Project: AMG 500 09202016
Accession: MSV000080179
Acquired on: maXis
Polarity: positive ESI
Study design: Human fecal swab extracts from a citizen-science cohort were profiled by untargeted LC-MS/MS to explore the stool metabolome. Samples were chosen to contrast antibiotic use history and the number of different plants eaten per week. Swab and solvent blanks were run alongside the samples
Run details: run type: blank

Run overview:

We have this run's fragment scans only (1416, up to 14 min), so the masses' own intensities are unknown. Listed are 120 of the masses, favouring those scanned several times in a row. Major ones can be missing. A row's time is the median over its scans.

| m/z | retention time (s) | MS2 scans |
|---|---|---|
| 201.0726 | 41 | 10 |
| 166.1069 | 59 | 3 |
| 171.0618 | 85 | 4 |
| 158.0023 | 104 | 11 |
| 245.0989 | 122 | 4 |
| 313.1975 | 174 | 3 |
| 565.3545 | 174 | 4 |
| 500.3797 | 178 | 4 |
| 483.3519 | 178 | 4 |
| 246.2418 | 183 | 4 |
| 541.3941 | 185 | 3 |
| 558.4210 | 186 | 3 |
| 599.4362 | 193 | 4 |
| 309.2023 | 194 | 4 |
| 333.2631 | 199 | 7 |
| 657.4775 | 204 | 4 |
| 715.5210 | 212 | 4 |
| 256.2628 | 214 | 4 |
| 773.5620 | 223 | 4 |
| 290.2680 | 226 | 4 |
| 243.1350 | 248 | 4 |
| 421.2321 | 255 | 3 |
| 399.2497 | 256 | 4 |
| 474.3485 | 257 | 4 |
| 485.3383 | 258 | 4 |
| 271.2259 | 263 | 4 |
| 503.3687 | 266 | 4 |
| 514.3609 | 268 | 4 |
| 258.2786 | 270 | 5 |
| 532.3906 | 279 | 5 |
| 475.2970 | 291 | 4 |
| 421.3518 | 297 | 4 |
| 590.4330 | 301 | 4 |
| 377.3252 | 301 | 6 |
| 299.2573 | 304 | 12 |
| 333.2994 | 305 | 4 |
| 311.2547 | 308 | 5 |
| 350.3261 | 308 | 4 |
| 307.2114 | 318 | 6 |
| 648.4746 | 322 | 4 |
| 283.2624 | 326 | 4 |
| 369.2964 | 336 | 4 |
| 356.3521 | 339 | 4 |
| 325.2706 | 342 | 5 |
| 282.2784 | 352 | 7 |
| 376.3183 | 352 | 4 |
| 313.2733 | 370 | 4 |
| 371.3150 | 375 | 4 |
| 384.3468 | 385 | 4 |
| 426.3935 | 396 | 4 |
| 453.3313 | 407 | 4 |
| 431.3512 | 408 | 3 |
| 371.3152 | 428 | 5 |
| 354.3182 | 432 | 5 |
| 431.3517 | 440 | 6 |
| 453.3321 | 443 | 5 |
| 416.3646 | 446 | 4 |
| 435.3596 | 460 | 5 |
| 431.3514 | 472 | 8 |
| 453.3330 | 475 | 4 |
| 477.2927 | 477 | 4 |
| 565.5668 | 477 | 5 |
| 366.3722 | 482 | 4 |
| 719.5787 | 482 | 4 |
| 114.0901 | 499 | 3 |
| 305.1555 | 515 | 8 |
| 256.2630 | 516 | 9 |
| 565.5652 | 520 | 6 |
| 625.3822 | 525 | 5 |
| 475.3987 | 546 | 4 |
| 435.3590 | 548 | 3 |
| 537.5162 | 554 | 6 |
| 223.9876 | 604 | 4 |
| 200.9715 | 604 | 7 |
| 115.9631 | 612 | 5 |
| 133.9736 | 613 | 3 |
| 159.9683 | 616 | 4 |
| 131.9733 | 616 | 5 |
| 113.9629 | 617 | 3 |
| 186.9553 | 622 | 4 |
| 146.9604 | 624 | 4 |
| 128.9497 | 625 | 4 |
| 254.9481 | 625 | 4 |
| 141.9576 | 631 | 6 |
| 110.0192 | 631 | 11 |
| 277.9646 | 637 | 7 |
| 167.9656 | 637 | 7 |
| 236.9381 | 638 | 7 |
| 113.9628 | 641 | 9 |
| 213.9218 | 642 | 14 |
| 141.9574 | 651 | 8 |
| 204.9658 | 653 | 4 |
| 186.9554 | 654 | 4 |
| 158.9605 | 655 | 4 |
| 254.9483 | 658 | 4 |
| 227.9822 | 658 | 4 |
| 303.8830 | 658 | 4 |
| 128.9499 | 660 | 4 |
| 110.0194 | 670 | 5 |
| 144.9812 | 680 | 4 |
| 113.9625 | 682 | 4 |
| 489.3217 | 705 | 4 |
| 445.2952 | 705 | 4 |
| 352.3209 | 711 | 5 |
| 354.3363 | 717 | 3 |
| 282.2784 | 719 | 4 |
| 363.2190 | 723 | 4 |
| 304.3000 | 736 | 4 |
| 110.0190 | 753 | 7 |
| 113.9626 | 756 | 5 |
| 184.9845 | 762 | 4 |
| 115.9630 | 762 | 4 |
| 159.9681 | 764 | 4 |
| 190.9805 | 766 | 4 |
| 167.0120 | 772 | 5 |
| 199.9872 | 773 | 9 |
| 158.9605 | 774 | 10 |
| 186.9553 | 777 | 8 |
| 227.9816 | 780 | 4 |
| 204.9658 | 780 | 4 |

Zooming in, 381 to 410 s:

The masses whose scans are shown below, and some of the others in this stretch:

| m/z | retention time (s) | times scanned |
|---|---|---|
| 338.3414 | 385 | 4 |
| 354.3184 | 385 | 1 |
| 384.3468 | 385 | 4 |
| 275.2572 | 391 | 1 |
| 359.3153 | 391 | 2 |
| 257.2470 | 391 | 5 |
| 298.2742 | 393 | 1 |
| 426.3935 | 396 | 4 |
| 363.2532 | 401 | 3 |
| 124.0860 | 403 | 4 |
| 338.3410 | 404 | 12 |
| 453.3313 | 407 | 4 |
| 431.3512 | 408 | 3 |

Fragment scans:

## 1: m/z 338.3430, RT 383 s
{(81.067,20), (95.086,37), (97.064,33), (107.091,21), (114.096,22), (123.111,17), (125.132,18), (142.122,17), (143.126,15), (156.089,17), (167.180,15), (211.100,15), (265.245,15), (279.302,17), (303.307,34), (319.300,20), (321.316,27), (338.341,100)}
Tentative composition C22H44NO+.

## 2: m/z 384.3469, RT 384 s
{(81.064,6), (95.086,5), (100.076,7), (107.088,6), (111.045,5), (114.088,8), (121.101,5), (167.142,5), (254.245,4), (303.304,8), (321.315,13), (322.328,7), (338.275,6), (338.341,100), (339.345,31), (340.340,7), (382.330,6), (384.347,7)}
C23H46NO3+; most likely C23H45NO3 as [M+H]+. No structure assigned. Estimated probability 0.82. Class: Carboxylic acids and derivatives.
Annotated peaks: 95.086 C7H11+; 100.076 C5H10NO+; 121.101 C9H13+; 303.304 C22H39+; 321.315 C22H41O+ (CH5NO2 lost); 338.341 C22H44NO+ (CH2O2 lost); 384.347 C23H46NO3+ (precursor)

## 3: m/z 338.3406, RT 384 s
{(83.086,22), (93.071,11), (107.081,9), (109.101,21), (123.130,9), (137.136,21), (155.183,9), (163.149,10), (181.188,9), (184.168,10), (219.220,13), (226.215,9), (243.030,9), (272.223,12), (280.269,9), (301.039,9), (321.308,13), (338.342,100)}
Ion formula C22H44NO+; adduct and structure open. This scan alone may not settle the call.

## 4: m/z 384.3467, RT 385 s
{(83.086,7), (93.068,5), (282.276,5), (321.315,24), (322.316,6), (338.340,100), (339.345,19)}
C23H46NO3+; most likely C23H45NO3 as [M+H]+. No structure assigned. Estimated probability 0.93.
Annotated peaks: 83.086 C6H11+; 321.315 C22H41O+ (CH5NO2 lost); 338.340 C22H44NO+ (CH2O2 lost)
Chance of each structure for C23H45NO3 [M+H]+: 2-amino-8-oxotricosanoic acid, CCCCCCCCCCCCCCCC(=O)CCCCCC(N)C(=O)O 0.13; 23-amino-23-oxotricosanoic acid, NC(=O)CCCCCCCCCCCCCCCCCCCCCC(=O)O 0.06; none of these 0.81

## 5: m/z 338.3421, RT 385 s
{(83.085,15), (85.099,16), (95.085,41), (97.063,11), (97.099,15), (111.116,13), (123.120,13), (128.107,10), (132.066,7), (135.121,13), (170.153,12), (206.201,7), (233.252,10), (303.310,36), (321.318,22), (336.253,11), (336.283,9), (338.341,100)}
C22H44NO+; most likely C22H43NO as [M+H]+. No structure assigned.

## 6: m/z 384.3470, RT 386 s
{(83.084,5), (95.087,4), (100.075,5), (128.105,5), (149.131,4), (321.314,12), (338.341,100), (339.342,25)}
C23H46NO3+; most likely C23H45NO3 as [M+H]+. No structure assigned. Estimated probability 0.83.
Annotated peaks: 100.075 C5H10NO+; 149.131 C11H17+; 321.314 C22H41O+ (CH5NO2 lost); 338.341 C22H44NO+ (CH2O2 lost)

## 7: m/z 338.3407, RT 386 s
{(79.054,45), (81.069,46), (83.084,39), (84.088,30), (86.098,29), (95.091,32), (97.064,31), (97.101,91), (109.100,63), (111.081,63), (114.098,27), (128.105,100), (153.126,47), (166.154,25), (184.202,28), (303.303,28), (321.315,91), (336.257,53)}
Neutral losses: H2O + NH3 to 303.303. Low-mass fragments fit 111.081 C7H11O+, 97.101 C7H13+, 79.054 C6H7+.

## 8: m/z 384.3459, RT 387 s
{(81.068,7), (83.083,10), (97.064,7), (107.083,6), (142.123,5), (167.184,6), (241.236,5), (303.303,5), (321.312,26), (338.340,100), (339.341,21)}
Ion formula C23H46NO3+; adduct and structure open. Estimated probability 0.96.
Annotated peaks: 97.064 C6H9O+; 142.123 C8H16NO+; 303.303 C22H39+; 338.340 C22H44NO+ (CH2O2 lost)

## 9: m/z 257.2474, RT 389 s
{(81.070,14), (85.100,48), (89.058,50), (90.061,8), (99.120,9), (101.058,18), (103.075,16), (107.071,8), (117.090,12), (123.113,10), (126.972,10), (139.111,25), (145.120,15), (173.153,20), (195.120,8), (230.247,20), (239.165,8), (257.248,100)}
Ion formula C16H33O2+; adduct and structure open.

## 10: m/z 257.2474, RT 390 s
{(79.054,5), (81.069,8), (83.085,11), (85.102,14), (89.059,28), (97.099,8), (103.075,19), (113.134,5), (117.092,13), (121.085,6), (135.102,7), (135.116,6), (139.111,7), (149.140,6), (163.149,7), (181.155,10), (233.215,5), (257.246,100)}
Ion formula C16H33O2+; adduct and structure open.

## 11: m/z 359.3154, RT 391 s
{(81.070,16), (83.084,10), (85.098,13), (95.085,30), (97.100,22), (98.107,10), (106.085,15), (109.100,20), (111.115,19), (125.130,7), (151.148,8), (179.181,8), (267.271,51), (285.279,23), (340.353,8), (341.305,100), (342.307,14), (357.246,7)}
Tentatively the lipid MG 18:0 (C21H42O4, [M+H]+). This scan alone may not settle the call. Estimated probability 0.52.
Annotated peaks: 81.070 C6H9+; 95.085 C7H11+; 97.100 C7H13+; 151.148 C11H19+; 285.279 C18H37O2+ (C3H6O2 lost); 341.305 C21H41O3+ (H2O lost)

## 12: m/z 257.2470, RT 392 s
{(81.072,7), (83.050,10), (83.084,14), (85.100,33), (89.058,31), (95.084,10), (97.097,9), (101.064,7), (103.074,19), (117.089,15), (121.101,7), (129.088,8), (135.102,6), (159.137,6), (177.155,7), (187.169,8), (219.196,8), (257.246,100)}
Ion formula C16H33O2+; adduct and structure open. This scan alone may not settle the call.

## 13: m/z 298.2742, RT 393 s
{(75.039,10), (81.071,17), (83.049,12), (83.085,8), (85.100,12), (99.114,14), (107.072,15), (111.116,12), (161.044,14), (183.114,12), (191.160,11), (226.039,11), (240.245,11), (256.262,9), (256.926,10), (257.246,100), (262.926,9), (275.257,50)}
Ion formula C18H36NO2+; adduct and structure open. Estimated probability 0.99.
Annotated peaks: 81.071 C6H9+; 83.049 C5H7O+; 83.085 C6H11+; 107.072 C7H9N+•; 111.116 C8H15+; 256.262 C16H34NO+ (C2H2O lost); 257.246 C16H33O2+ (C2H3N lost)

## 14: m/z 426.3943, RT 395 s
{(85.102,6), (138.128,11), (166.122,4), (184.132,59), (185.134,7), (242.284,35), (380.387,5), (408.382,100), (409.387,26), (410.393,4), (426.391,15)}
C26H52NO3+; most likely C26H51NO3 as [M+H]+. No structure assigned. Estimated probability 0.97. Class: Fatty Acyls.
Annotated peaks: 85.102 C6H13+; 138.128 C9H16N+; 166.122 C10H16NO+; 184.132 C10H18NO2+; 242.284 C16H36N+; 380.387 C25H50NO+ (CH2O2 lost); 408.382 C26H50NO2+ (H2O lost); 426.391 C26H52NO3+ (precursor)
Chance of each structure for C26H51NO3 [M+H]+: CCCCCCCCCCCCCCCCNC(=O)CCCCCCCCC(=O)O (in silico) 0.18; none of these 0.82

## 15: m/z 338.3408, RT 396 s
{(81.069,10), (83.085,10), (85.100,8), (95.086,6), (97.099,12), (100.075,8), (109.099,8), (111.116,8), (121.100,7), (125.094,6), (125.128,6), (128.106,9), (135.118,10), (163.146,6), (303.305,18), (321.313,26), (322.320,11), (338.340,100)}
C22H44NO+; most likely C22H43NO as [M+H]+. No structure assigned. Estimated probability 0.95. Class: Fatty Acyls.
Annotated peaks: 81.069 C6H9+; 83.085 C6H11+; 85.100 C6H13+; 95.086 C7H11+; 100.075 C5H10NO+; 111.116 C8H15+; 128.106 C7H14NO+; 135.118 C10H15+; 303.305 C22H39+ (H2O + NH3 lost); 321.313 C22H41O+ (NH3 lost); 338.340 C22H44NO+ (precursor)

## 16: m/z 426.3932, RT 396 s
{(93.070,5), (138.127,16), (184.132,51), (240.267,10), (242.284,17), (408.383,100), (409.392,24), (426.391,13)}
C26H52NO3+; most likely C26H51NO3 as [M+H]+. No structure assigned. Estimated probability 0.99. Class: Fatty Acyls.
Annotated peaks: 93.070 C7H9+; 138.127 C9H16N+; 184.132 C10H18NO2+; 242.284 C16H36N+; 408.383 C26H50NO2+ (H2O lost); 426.391 C26H52NO3+ (precursor)
Chance of each structure for C26H51NO3 [M+H]+: CCCCCCCCCCCCCCCCNC(=O)CCCCCCCCC(=O)O (in silico) 0.18; none of these 0.82

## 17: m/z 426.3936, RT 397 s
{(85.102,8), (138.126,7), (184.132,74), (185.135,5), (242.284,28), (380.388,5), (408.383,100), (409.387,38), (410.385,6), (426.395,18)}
Tentative composition C26H52NO3+. This scan alone may not settle the call. Estimated probability 0.89.
Annotated peaks: 85.102 C6H13+; 242.284 C16H36N+; 380.388 C25H50NO+ (CH2O2 lost); 408.383 C26H50NO2+ (H2O lost); 426.395 C26H52NO3+ (precursor)

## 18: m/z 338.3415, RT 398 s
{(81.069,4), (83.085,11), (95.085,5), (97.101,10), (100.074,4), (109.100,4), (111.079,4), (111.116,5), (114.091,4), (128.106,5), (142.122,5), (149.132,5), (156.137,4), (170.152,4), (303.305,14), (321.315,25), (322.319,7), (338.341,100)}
Tentatively the lipid FA 22:1 amide (C22H43NO, [M+H]+). Estimated probability 0.51.
Annotated peaks: 81.069 C6H9+; 83.085 C6H11+; 95.085 C7H11+; 97.101 C7H13+; 111.079 C7H11O+; 111.116 C8H15+; 114.091 C6H12NO+; 128.106 C7H14NO+; 142.122 C8H16NO+; 149.132 C11H17+; 303.305 C22H39+ (H2O + NH3 lost); 321.315 C22H41O+ (NH3 lost); 338.341 C22H44NO+ (precursor)

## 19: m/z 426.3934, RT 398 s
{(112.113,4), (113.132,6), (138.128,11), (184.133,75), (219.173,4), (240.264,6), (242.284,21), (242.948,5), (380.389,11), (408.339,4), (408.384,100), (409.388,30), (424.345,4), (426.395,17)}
C26H52NO3+; most likely C26H51NO3 as [M+H]+. No structure assigned. Estimated probability 0.95. Class: Fatty Acyls.
Annotated peaks: 113.132 C8H17+; 138.128 C9H16N+; 184.133 C10H18NO2+; 219.173 C15H23O+; 242.284 C16H36N+; 380.389 C25H50NO+ (CH2O2 lost); 408.384 C26H50NO2+ (H2O lost); 426.395 C26H52NO3+ (precursor)
Chance of each structure for C26H51NO3 [M+H]+: CCCCCCCCCCCCCCCCNC(=O)CCCCCCCCC(=O)O (in silico) 0.18; none of these 0.82

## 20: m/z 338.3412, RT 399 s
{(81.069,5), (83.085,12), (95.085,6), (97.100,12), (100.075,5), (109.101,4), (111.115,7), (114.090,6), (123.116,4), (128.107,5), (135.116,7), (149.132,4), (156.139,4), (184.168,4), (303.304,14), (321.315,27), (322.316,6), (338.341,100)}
FA 22:1 amide, C22H43NO, [M+H]+ (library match). Class: fatty acid amide.
Annotated peaks: 81.069 C6H9+; 83.085 C6H11+; 95.085 C7H11+; 97.100 C7H13+; 100.075 C5H10NO+; 109.101 C8H13+; 114.090 C6H12NO+; 123.116 C9H15+; 128.107 C7H14NO+; 135.116 C10H15+; 149.132 C11H17+; 184.168 C11H22NO+; 303.304 C22H39+ (H2O + NH3 lost); 321.315 C22H41O+ (NH3 lost); 338.341 C22H44NO+ (precursor)

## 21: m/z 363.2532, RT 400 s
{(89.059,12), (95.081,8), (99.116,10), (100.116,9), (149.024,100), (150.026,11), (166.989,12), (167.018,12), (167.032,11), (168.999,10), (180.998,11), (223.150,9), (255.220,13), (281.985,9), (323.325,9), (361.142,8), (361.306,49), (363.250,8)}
Ion formula C22H35O4+; adduct and structure open.

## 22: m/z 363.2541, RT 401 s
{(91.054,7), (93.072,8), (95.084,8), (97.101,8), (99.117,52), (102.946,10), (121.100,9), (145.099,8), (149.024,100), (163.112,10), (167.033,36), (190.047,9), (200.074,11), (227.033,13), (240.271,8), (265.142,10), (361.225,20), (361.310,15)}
C22H35O4+; most likely C22H34O4 as [M+H]+. No structure assigned. Estimated probability 0.89. Class: Benzene and substituted derivatives.
Annotated peaks: 91.054 C7H7+; 97.101 C7H13+; 99.117 C7H15+; 121.100 C9H13+; 149.024 C8H5O3+; 163.112 C11H15O+; 167.033 C8H7O4+; 265.142 C15H21O4+ (C7H14 lost)
Chance of each structure for C22H34O4 [M+H]+: Diheptyl phthalate, CCCCCCCOC(=O)c1ccccc1C(=O)OCCCCCCC 0.10; Diisoheptyl phthalate, CC(C)CCCCOC(=O)c1ccccc1C(=O)OCCCCC(C)C 0.09; none of these 0.81

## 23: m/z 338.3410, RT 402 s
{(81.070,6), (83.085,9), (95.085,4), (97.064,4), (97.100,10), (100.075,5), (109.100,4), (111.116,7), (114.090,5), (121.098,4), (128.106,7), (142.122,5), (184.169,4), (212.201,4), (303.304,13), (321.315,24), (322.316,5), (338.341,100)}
Lipid FA 22:1 amide (C22H43NO, [M+H]+), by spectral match. Belongs to fatty acid amide.
Annotated peaks: 81.070 C6H9+; 83.085 C6H11+; 95.085 C7H11+; 97.064 C6H9O+; 97.100 C7H13+; 100.075 C5H10NO+; 109.100 C8H13+; 111.116 C8H15+; 114.090 C6H12NO+; 128.106 C7H14NO+; 142.122 C8H16NO+; 184.169 C11H22NO+; 212.201 C13H26NO+; 303.304 C22H39+ (H2O + NH3 lost); 321.315 C22H41O+ (NH3 lost); 338.341 C22H44NO+ (precursor)

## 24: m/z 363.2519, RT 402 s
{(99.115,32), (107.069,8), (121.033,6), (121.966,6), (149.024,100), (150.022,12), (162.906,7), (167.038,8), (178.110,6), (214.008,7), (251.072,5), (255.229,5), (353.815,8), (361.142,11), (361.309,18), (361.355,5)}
C22H35O4+; most likely C22H34O4 as [M+H]+. No structure assigned. Estimated probability 0.83. Class: Benzene and substituted derivatives. This scan alone may not settle the call.
Annotated peaks: 107.069 C4H11O3+; 149.024 C8H5O3+
Chance of each structure for C22H34O4 [M+H]+: Diheptyl phthalate, CCCCCCCOC(=O)c1ccccc1C(=O)OCCCCCCC 0.09; Diisoheptyl phthalate, CC(C)CCCCOC(=O)c1ccccc1C(=O)OCCCCC(C)C 0.08; none of these 0.83

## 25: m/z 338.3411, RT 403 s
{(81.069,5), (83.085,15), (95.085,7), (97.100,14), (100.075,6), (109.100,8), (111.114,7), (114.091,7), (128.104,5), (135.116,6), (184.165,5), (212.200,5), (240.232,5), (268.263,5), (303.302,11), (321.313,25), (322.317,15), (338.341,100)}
C22H44NO+; most likely C22H43NO as [M+H]+. No structure assigned. Estimated probability 0.97. Class: Fatty Acyls.
Annotated peaks: 83.085 C6H11+; 95.085 C7H11+; 97.100 C7H13+; 100.075 C5H10NO+; 109.100 C8H13+; 114.091 C6H12NO+; 212.200 C13H26NO+; 240.232 C15H30NO+ (C7H14 lost); 268.263 C17H34NO+ (C5H10 lost); 303.302 C22H39+ (H2O + NH3 lost); 321.313 C22H41O+ (NH3 lost); 338.341 C22H44NO+ (precursor)

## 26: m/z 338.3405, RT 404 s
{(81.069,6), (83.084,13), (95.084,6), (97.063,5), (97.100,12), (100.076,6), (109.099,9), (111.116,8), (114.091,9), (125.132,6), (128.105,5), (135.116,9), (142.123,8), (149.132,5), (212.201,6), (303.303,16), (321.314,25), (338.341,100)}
C22H44NO+; most likely C22H43NO as [M+H]+. No structure assigned. Estimated probability 0.96. Class: Fatty Acyls.
Annotated peaks: 81.069 C6H9+; 97.100 C7H13+; 100.076 C5H10NO+; 111.116 C8H15+; 114.091 C6H12NO+; 125.132 C9H17+; 142.123 C8H16NO+; 149.132 C11H17+; 212.201 C13H26NO+; 303.303 C22H39+ (H2O + NH3 lost); 321.314 C22H41O+ (NH3 lost); 338.341 C22H44NO+ (precursor)

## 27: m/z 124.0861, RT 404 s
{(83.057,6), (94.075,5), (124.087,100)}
Ion formula C6H10N3+; adduct and structure open. This scan alone may not settle the call.

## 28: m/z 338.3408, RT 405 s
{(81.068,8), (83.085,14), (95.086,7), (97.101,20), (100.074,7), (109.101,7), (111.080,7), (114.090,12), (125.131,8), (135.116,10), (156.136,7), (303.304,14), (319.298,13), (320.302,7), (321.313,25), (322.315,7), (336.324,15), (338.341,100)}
C22H44NO+; most likely C22H43NO as [M+H]+. No structure assigned. Estimated probability 0.95. Class: Fatty Acyls.
Annotated peaks: 83.085 C6H11+; 95.086 C7H11+; 97.101 C7H13+; 109.101 C8H13+; 111.080 C7H11O+; 114.090 C6H12NO+; 135.116 C10H15+; 303.304 C22H39+ (H2O + NH3 lost); 321.313 C22H41O+ (NH3 lost); 338.341 C22H44NO+ (precursor)

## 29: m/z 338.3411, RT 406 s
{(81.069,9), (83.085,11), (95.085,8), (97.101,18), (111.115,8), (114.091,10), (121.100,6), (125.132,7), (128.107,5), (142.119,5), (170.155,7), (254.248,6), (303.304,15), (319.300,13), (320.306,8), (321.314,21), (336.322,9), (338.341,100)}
C22H44NO+; most likely C22H43NO as [M+H]+. No structure assigned. Estimated probability 0.96. Class: Fatty Acyls.
Annotated peaks: 81.069 C6H9+; 83.085 C6H11+; 95.085 C7H11+; 97.101 C7H13+; 114.091 C6H12NO+; 125.132 C9H17+; 128.107 C7H14NO+; 254.248 C16H32NO+ (C6H12 lost); 303.304 C22H39+ (H2O + NH3 lost); 321.314 C22H41O+ (NH3 lost); 338.341 C22H44NO+ (precursor)

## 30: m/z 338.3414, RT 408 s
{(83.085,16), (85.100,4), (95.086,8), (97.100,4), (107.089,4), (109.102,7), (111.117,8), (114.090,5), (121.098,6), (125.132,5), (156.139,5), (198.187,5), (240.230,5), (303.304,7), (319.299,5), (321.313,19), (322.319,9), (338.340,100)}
C22H44NO+; most likely C22H43NO as [M+H]+. No structure assigned. Estimated probability 0.92. Class: Fatty Acyls.
Annotated peaks: 83.085 C6H11+; 85.100 C6H13+; 95.086 C7H11+; 97.100 C7H13+; 109.102 C8H13+; 111.117 C8H15+; 125.132 C9H17+; 156.139 C9H18NO+; 303.304 C22H39+ (H2O + NH3 lost); 321.313 C22H41O+ (NH3 lost); 338.340 C22H44NO+ (precursor)

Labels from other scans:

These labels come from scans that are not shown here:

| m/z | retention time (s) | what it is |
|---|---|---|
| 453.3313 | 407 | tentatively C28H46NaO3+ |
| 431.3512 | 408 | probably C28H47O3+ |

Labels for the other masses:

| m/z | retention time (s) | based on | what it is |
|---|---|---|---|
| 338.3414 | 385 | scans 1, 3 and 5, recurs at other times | probably C22H43NO [M+H]+ (perhaps background, or a peak's tail) |
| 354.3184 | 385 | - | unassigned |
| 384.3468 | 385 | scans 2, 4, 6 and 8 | probably C23H45NO3 [M+H]+ |
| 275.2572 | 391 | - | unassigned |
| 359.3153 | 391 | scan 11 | tentatively MG 18:0, C21H42O4 [M+H]+ |
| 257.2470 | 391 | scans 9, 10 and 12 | probably C16H33O2+ |
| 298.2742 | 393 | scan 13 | C18H36NO2+ |
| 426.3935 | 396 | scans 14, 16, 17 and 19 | probably C26H51NO3 [M+H]+ |
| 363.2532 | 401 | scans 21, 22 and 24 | probably C22H34O4 [M+H]+ |
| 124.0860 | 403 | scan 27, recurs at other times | probably C6H10N3+ (perhaps background, or a peak's tail) |
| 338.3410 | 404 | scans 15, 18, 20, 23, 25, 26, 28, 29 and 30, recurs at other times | putatively FA 22:1 amide, C22H43NO [M+H]+, usually a lab contaminant (perhaps background, or a peak's tail) |